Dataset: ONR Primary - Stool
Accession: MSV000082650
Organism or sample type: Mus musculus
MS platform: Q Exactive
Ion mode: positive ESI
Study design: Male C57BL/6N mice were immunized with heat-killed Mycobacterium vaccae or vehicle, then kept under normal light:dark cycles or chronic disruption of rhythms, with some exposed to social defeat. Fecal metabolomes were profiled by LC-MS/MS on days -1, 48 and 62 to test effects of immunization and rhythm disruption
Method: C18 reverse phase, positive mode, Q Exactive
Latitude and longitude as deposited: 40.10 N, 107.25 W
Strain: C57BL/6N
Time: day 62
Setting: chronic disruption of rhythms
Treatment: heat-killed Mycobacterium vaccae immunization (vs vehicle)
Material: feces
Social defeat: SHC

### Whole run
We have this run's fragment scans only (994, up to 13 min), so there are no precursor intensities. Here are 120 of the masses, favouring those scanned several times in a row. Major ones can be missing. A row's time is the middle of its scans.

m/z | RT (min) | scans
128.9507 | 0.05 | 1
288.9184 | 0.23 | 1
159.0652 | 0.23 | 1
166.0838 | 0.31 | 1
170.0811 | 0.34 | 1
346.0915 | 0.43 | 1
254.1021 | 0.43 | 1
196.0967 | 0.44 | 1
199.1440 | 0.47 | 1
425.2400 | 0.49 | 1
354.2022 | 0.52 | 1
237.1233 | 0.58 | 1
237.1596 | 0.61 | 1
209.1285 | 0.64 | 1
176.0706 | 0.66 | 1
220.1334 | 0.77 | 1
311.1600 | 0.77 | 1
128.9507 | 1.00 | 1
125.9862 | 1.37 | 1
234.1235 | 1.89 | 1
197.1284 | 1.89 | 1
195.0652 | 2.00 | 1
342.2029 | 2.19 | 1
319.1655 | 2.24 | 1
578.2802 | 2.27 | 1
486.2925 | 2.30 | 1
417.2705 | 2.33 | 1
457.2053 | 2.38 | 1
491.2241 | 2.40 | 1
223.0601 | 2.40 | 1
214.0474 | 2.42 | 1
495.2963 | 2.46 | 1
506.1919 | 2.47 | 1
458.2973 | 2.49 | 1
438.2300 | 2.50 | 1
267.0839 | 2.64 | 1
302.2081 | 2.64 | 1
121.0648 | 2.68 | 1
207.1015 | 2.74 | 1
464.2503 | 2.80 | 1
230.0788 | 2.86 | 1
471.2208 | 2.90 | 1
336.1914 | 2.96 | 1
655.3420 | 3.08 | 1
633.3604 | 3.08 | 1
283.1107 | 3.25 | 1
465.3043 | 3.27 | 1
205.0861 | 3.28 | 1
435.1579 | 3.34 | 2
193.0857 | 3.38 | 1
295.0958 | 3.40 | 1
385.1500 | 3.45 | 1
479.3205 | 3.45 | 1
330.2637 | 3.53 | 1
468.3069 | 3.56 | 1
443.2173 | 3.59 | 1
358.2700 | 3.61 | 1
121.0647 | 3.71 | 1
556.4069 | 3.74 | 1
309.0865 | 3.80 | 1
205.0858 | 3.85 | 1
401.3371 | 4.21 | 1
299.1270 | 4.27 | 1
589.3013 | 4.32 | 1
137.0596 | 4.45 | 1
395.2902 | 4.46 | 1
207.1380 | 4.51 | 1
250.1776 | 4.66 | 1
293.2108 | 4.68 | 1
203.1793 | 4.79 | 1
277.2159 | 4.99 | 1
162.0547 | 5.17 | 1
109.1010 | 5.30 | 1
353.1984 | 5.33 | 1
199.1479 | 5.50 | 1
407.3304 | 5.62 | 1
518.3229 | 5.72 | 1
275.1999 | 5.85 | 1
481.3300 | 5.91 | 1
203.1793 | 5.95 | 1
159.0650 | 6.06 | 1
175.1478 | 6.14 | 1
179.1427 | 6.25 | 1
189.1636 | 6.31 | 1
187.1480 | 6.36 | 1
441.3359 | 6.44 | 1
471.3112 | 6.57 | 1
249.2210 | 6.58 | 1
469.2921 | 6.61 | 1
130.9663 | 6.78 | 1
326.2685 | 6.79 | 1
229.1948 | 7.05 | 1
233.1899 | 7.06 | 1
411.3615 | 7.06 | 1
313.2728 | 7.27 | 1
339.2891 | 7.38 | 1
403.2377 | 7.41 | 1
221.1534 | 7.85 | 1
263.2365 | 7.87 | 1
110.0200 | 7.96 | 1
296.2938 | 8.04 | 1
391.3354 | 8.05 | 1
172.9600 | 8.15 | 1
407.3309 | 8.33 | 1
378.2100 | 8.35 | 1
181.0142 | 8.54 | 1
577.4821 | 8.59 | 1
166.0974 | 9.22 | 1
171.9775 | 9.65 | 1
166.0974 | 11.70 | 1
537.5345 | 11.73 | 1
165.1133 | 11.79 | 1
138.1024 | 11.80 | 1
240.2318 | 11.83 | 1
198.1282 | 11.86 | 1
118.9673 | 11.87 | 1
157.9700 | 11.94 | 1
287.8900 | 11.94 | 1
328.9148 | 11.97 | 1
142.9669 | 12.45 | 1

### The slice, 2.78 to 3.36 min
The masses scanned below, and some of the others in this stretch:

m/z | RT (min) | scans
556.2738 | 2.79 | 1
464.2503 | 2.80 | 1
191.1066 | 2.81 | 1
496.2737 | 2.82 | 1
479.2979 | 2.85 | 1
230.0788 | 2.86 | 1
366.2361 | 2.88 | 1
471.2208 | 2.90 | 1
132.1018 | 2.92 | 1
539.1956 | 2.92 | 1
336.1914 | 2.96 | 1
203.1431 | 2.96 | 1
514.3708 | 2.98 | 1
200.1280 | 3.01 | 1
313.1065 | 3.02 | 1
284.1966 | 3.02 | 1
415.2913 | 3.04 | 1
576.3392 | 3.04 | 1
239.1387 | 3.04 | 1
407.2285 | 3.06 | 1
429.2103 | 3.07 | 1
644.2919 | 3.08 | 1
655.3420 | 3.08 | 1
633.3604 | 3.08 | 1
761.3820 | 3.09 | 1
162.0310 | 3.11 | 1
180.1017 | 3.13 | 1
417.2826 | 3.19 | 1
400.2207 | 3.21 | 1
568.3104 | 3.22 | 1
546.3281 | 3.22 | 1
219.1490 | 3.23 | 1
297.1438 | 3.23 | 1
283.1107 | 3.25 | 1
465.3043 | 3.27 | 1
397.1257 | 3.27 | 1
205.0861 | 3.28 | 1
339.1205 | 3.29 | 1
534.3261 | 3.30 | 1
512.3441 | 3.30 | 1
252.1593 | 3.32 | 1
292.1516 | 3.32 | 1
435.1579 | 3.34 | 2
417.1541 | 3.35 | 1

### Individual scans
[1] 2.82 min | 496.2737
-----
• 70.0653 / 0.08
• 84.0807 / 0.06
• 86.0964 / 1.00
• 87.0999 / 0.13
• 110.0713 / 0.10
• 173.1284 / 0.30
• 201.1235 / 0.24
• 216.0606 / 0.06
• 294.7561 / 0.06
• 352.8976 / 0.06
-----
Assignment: Best ion formula, uncertain: C21H39N5NaO7+. A better scan would help confirm this. Estimated probability 0.74.
Peak assignments: 201.1235 C9H17N2O3+; 173.1284 C8H17N2O2+; 110.0713 C5H8N3+; 86.0964 C5H12N+; 84.0807 C5H10N+; 70.0653 C4H8N+

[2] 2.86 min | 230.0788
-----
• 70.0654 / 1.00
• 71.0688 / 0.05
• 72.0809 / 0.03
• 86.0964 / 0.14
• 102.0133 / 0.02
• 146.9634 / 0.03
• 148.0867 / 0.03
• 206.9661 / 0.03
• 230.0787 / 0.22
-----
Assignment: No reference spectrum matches. Formula candidates: C6H17NO6P+ 0.13. Small ions: 86.0964 C5H12N+, 70.0654 C4H8N+.

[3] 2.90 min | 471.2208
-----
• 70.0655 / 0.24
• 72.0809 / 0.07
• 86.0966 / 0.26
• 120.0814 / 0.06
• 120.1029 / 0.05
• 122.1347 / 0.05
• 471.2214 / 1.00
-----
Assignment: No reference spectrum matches. Formula candidates: C28H31N4OS+ 0.13. Small ions: 120.0814 C8H10N+, 86.0966 C5H12N+, 72.0809 C4H10N+, 70.0655 C4H8N+.

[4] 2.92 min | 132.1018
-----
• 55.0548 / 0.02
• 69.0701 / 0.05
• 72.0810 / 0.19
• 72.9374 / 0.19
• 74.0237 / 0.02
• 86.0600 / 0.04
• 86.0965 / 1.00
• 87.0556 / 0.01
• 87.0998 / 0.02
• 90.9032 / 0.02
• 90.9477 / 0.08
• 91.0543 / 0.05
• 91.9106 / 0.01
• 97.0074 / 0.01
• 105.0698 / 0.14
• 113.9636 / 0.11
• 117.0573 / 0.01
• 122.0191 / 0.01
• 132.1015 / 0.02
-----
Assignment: [M+H]+ of C6H13NO2; a weak lead is Isoleucine, CCC(C)C(N)C(=O)O or something close to it. A better scan would help confirm this. Estimated probability 0.58.
Peak assignments: 132.1015 C6H14NO2+ precursor; 86.0965 C5H12N+ (CH2O2 lost); 72.0810 C4H10N+ (C2H4O2 lost); 69.0701 C5H9+ (CH5NO2 lost)

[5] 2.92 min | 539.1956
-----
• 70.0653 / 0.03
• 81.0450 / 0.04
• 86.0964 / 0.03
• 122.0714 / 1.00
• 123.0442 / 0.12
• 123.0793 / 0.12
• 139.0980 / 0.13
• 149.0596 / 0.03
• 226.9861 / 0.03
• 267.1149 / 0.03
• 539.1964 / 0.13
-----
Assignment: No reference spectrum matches. Formula candidates: C18H36KN4O12+ 0.13. Small ions: 139.0980 C6H11N4+, 123.0442 C7H7O2+, 122.0714 C6H8N3+.

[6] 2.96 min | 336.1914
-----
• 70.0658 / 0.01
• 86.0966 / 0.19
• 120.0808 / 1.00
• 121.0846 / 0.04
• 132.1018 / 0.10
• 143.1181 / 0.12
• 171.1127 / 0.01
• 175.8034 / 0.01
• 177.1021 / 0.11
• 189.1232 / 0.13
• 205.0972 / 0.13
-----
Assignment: [M+H]+ of C17H25N3O4; a weak lead is Gly-Leu-Phe, CC(C)CC(NC(=O)CN)C(=O)NC(Cc1ccccc1)C(=O)O or something close to it. Estimated probability 0.51.
Ranked candidates for C17H25N3O4 [M+H]+: Gly-Leu-Phe, CC(C)CC(NC(=O)CN)C(=O)NC(Cc1ccccc1)C(=O)O 0.29; Gly-Phe-Leu, CC(C)CC(NC(=O)C(Cc1ccccc1)NC(=O)CN)C(=O)O 0.05; Gly-Phe-Ile, CCC(C)C(NC(=O)C(Cc1ccccc1)NC(=O)CN)C(=O)O 0.05; Gly-Ile-Phe, CCC(C)C(NC(=O)CN)C(=O)NC(Cc1ccccc1)C(=O)O 0.05; something else 0.56
Peak assignments: 205.0972 C11H13N2O2+ (C6H13NO2 lost); 189.1232 C8H17N2O3+ (C9H9NO lost); 177.1021 C10H13N2O+ (C7H13NO3 lost); 143.1181 C7H15N2O+ (C10H11NO3 lost); 132.1018 C6H14NO2+; 120.0808 C8H10N+; 86.0966 C5H12N+

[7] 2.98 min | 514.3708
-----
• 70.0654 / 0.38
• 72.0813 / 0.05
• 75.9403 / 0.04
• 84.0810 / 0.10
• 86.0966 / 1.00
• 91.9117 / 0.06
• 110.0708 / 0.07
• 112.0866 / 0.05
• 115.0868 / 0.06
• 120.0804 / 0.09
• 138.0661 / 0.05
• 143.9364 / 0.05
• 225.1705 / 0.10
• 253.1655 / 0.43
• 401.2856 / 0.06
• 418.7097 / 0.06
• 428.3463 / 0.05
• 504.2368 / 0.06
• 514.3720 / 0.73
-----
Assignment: Likely formula C24H47N7O5 ([M+H]+, ion C24H48N7O5+). Estimated probability 0.89.
Peak assignments: 514.3720 C24H48N7O5+ precursor; 401.2856 C18H37N6O4+ (C6H11NO lost); 253.1655 C12H21N4O2+; 225.1705 C11H21N4O+; 138.0661 C6H8N3O+; 120.0804 C8H10N+; 115.0868 C5H11N2O+; 112.0866 C5H10N3+; 110.0708 C5H8N3+; 86.0966 C5H12N+; 84.0810 C5H10N+; 72.0813 C4H10N+; 70.0654 C4H8N+

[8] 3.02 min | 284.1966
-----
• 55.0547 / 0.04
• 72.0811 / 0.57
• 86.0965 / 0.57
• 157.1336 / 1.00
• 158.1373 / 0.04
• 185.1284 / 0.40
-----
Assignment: Likely formula C14H25N3O3 ([M+H]+, ion C14H26N3O3+). A better scan would help confirm this. Estimated probability 0.74.
Peak assignments: 185.1284 C9H17N2O2+ (C5H9NO lost); 157.1336 C8H17N2O+ (C6H9NO2 lost); 86.0965 C5H12N+ (C9H14N2O3 lost); 72.0811 C4H10N+

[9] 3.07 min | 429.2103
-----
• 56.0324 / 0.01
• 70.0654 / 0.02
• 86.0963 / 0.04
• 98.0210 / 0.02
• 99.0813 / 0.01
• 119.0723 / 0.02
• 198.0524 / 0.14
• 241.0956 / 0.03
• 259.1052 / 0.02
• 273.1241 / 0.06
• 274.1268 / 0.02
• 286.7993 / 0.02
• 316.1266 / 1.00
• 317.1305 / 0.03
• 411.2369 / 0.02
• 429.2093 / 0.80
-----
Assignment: Likely formula C20H30N4O5 ([M+Na]+, ion C20H30N4NaO5+). Estimated probability 0.78.
Ranked candidates for C20H30N4O5 [M+Na]+: CC(C)CC(NC(=O)CNC(=O)C(Cc1ccccc1)NC(=O)C(C)N)C(=O)O (in silico) 0.07; CCC(C)C(NC(=O)CNC(=O)C(Cc1ccccc1)NC(=O)C(C)N)C(=O)O (in silico) 0.06; something else 0.87
Peak assignments: 429.2093 C20H30N4NaO5+ precursor; 316.1266 C14H19N3NaO4+ (C6H11NO lost); 198.0524 C10H9NNaO2+

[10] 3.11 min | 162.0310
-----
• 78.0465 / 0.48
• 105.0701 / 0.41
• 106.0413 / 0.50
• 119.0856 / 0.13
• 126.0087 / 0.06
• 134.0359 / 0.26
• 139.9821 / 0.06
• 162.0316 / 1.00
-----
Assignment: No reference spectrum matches. Formula: undetermined. Mass differences fit CO to 134.0359.

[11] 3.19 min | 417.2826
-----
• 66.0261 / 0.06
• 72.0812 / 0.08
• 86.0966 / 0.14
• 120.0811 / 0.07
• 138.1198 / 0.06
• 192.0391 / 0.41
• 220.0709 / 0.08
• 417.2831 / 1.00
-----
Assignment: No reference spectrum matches. Formula: undetermined. Small ions: 120.0811 C8H10N+, 86.0966 C5H12N+, 72.0812 C4H10N+.

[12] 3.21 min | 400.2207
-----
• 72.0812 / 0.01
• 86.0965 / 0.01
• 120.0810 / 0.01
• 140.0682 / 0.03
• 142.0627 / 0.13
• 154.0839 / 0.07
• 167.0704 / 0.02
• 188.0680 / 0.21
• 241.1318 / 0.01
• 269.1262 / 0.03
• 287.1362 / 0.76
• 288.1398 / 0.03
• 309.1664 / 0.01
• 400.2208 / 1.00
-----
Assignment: Likely formula C20H31N3O4 ([M+Na]+, ion C20H31N3NaO4+). A better scan would help confirm this. Estimated probability 0.89.
Peak assignments: 400.2208 C20H31N3NaO4+ precursor; 287.1362 C14H20N2NaO3+ (C6H11NO lost); 188.0680 C9H11NNaO2+; 154.0839 C6H13NNaO2+; 142.0627 C8H9NNa+

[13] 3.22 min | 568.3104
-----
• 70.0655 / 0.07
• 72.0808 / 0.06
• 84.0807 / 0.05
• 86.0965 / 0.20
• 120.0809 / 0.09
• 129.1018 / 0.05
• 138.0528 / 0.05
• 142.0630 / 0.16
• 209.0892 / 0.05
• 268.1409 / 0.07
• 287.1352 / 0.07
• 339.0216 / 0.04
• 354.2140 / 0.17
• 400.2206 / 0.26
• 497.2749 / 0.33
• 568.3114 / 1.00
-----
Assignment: Best ion formula, uncertain: C28H43N5NaO6+. Estimated probability 0.56.
Peak assignments: 568.3114 C28H43N5NaO6+ precursor; 287.1352 C11H19N4O5+; 209.0892 C8H14N2NaO3+; 142.0630 C8H9NNa+; 138.0528 C5H9NNaO2+; 129.1018 C6H13N2O+; 120.0809 C8H10N+; 86.0965 C5H12N+; 84.0807 C5H10N+; 72.0808 C4H10N+; 70.0655 C4H8N+

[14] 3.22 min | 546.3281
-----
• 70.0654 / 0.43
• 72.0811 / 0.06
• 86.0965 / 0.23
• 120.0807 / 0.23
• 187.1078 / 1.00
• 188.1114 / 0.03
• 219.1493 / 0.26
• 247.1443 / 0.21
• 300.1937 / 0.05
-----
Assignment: Likely formula C28H43N5O6 ([M+H]+, ion C28H44N5O6+). Estimated probability 0.89.
Peak assignments: 247.1443 C14H19N2O2+; 219.1493 C13H19N2O+; 187.1078 C8H15N2O3+; 120.0807 C8H10N+; 86.0965 C5H12N+; 72.0811 C4H10N+; 70.0654 C4H8N+

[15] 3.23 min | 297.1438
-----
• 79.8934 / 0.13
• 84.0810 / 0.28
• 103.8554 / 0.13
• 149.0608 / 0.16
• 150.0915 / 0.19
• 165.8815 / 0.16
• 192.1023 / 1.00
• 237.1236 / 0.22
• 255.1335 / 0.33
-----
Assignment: Likely formula C14H20N2O5 ([M+H]+, ion C14H21N2O5+). Estimated probability 0.89.
Peak assignments: 255.1335 C12H19N2O4+ (C2H2O lost); 237.1236 C12H17N2O3+ (C2H4O2 lost); 192.1023 C11H14NO2+ (C3H7NO3 lost); 150.0915 C9H12NO+ (C5H9NO4 lost); 84.0810 C5H10N+

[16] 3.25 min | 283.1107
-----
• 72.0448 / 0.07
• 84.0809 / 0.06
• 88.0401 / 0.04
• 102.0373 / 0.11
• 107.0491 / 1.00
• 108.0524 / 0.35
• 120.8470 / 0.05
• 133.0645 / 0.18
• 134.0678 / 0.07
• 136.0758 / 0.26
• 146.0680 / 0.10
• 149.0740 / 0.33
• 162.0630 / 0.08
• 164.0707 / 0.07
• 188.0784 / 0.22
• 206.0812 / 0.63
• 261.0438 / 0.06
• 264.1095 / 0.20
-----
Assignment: Likely formula C13H18N2O3S ([M+H]+, ion C13H19N2O3S+). A better scan would help confirm this. Estimated probability 0.90.
Ranked candidates for C13H18N2O3S [M+H]+: O=C(CCN=C(O)Cc1ccc(O)cc1)NCCS (in silico) 0.11; something else 0.89
Peak assignments: 206.0812 C11H12NO3+ (C2H7NS lost); 164.0707 C9H10NO2+ (C4H9NOS lost); 149.0740 C5H13N2OS+ (C8H6O2 lost); 136.0758 C8H10NO+ (C5H9NO2S lost); 133.0645 C9H9O+ (C4H10N2O2S lost); 107.0491 C7H7O+ (C6H12N2O2S lost); 102.0373 C4H8NS+ (C9H11NO3 lost); 84.0809 C5H10N+ (C8H9NO3S lost); 72.0448 C3H6NO+

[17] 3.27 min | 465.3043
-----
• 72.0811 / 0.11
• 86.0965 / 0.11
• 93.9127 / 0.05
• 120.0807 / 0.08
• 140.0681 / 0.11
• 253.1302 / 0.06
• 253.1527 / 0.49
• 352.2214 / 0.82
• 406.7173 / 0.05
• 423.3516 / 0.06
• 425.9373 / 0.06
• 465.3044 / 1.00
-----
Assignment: Best ion formula, uncertain: C22H42N4NaO5+. Estimated probability 0.71.
Peak assignments: 465.3044 C22H42N4NaO5+ precursor; 352.2214 C16H31N3NaO4+ (C6H11NO lost); 253.1527 C11H22N2NaO3+; 140.0681 C5H11NNaO2+; 120.0807 C8H10N+; 86.0965 C5H12N+; 72.0811 C4H10N+

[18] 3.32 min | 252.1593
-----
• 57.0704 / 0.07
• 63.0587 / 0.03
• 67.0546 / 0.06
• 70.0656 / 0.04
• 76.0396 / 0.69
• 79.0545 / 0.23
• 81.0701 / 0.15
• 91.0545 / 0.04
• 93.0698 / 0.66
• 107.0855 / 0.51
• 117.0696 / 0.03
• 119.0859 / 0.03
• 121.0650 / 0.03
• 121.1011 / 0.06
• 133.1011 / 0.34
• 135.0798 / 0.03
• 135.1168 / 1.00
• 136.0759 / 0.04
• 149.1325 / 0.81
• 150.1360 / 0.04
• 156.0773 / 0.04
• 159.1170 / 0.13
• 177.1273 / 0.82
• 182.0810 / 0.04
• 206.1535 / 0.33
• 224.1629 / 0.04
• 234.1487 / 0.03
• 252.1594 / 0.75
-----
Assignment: Level 3: related to *N=CC(=O)O with * = one 8:1 acyl chain, with +C4H6 (+54.0470 Da). Formula C14H21NO3, [M+H]+. The scaffold is a hypothesis.
Peak assignments: 252.1594 C14H22NO3+ precursor; 206.1535 C13H20NO+ (CH2O2 lost); 177.1273 C12H17O+ (C2H5NO2 lost); 159.1170 C12H15+ (C2H7NO3 lost); 149.1325 C11H17+ (C3H5NO3 lost); 135.1168 C10H15+ (C4H7NO3 lost); 135.0798 C9H11O+ (C5H11NO2 lost); 133.1011 C10H13+ (C4H9NO3 lost); 121.1011 C9H13+ (C5H9NO3 lost); 107.0855 C8H11+ (C6H11NO3 lost); 93.0698 C7H9+ (C7H13NO3 lost); 81.0701 C6H9+ (C8H13NO3 lost); 79.0545 C6H7+ (C8H15NO3 lost); 76.0396 C2H6NO2+ (C12H16O lost); 67.0546 C5H7+ (C9H15NO3 lost)

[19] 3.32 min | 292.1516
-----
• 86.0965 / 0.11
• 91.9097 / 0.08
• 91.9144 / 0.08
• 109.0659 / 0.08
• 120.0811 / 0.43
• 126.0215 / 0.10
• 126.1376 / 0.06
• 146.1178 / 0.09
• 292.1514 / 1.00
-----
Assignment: Ion formula C14H23NNaO4+; adduct and structure open. Estimated probability 0.98. Likely class: Carboxylic acids and derivatives. This ion alone may not settle the call.
Peak assignments: 292.1514 C14H23NNaO4+ precursor; 146.1178 C7H16NO2+ (C7H7NaO2 lost); 120.0811 C8H10N+ (C6H13NaO4 lost); 86.0965 C5H12N+

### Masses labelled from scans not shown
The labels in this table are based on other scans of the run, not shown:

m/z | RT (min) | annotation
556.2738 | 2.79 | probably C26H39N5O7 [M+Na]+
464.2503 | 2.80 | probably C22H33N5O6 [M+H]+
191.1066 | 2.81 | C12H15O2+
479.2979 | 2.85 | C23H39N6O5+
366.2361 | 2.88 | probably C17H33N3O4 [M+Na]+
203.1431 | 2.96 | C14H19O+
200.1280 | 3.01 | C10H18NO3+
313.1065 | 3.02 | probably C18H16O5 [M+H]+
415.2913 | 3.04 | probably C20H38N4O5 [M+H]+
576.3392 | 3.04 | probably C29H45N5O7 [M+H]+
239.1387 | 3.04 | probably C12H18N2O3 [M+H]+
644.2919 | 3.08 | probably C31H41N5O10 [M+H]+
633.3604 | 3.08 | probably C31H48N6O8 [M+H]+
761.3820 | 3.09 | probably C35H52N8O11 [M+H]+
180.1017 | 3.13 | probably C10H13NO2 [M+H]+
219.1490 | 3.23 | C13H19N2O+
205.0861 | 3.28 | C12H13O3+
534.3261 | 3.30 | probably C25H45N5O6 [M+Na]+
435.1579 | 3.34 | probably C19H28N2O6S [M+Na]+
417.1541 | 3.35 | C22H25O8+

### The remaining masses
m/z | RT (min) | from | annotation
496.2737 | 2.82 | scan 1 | tentatively C21H39N5NaO7+
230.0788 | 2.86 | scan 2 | unassigned
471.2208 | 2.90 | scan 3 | unassigned
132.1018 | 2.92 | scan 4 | tentatively Isoleucine or an isomer, C6H13NO2 [M+H]+
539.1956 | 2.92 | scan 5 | unassigned
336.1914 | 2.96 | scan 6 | tentatively Gly-Leu-Phe or an isomer, C17H25N3O4 [M+H]+
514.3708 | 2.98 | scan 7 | probably C24H47N7O5 [M+H]+
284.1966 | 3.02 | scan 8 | probably C14H25N3O3 [M+H]+
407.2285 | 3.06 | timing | probably [M+H]+ of the molecule that gives 429.2103 (C20H30N4O5)
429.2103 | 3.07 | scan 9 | probably C20H30N4O5 [M+Na]+
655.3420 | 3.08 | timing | probably [M+Na]+ of the molecule that gives 633.3604 (C31H48N6O8)
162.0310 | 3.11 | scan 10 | unassigned
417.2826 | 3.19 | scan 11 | unassigned
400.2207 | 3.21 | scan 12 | probably C20H31N3O4 [M+Na]+
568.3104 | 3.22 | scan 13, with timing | probably [M+Na]+ of the molecule that gives 546.3281 (C28H43N5O6)
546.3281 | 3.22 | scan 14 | probably C28H43N5O6 [M+H]+
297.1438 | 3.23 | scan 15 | probably C14H20N2O5 [M+H]+
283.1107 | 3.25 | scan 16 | probably C13H18N2O3S [M+H]+
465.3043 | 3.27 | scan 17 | tentatively C22H42N4NaO5+
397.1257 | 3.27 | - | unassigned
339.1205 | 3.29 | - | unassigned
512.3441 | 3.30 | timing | probably [M+H]+ of the molecule that gives 534.3261 (C25H45N5O6)
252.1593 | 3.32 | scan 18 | probably C14H21NO3 [M+H]+
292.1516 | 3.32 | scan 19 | probably C14H23NNaO4+

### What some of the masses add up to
- At 3.07 min, 2 masses probably come from one molecule, C20H30N4O5: 429.2103 [M+Na]+ and 407.2285 [M+H]+.
- At 3.08 min, 2 masses probably come from one molecule, C31H48N6O8: 633.3604 [M+H]+ and 655.3420 [M+Na]+.
- At 3.22 min, 2 masses probably come from one molecule, C28H43N5O6: 546.3281 [M+H]+ and 568.3104 [M+Na]+.
- At 3.30 min, 2 masses probably come from one molecule, C25H45N5O6: 534.3261 [M+Na]+ and 512.3441 [M+H]+.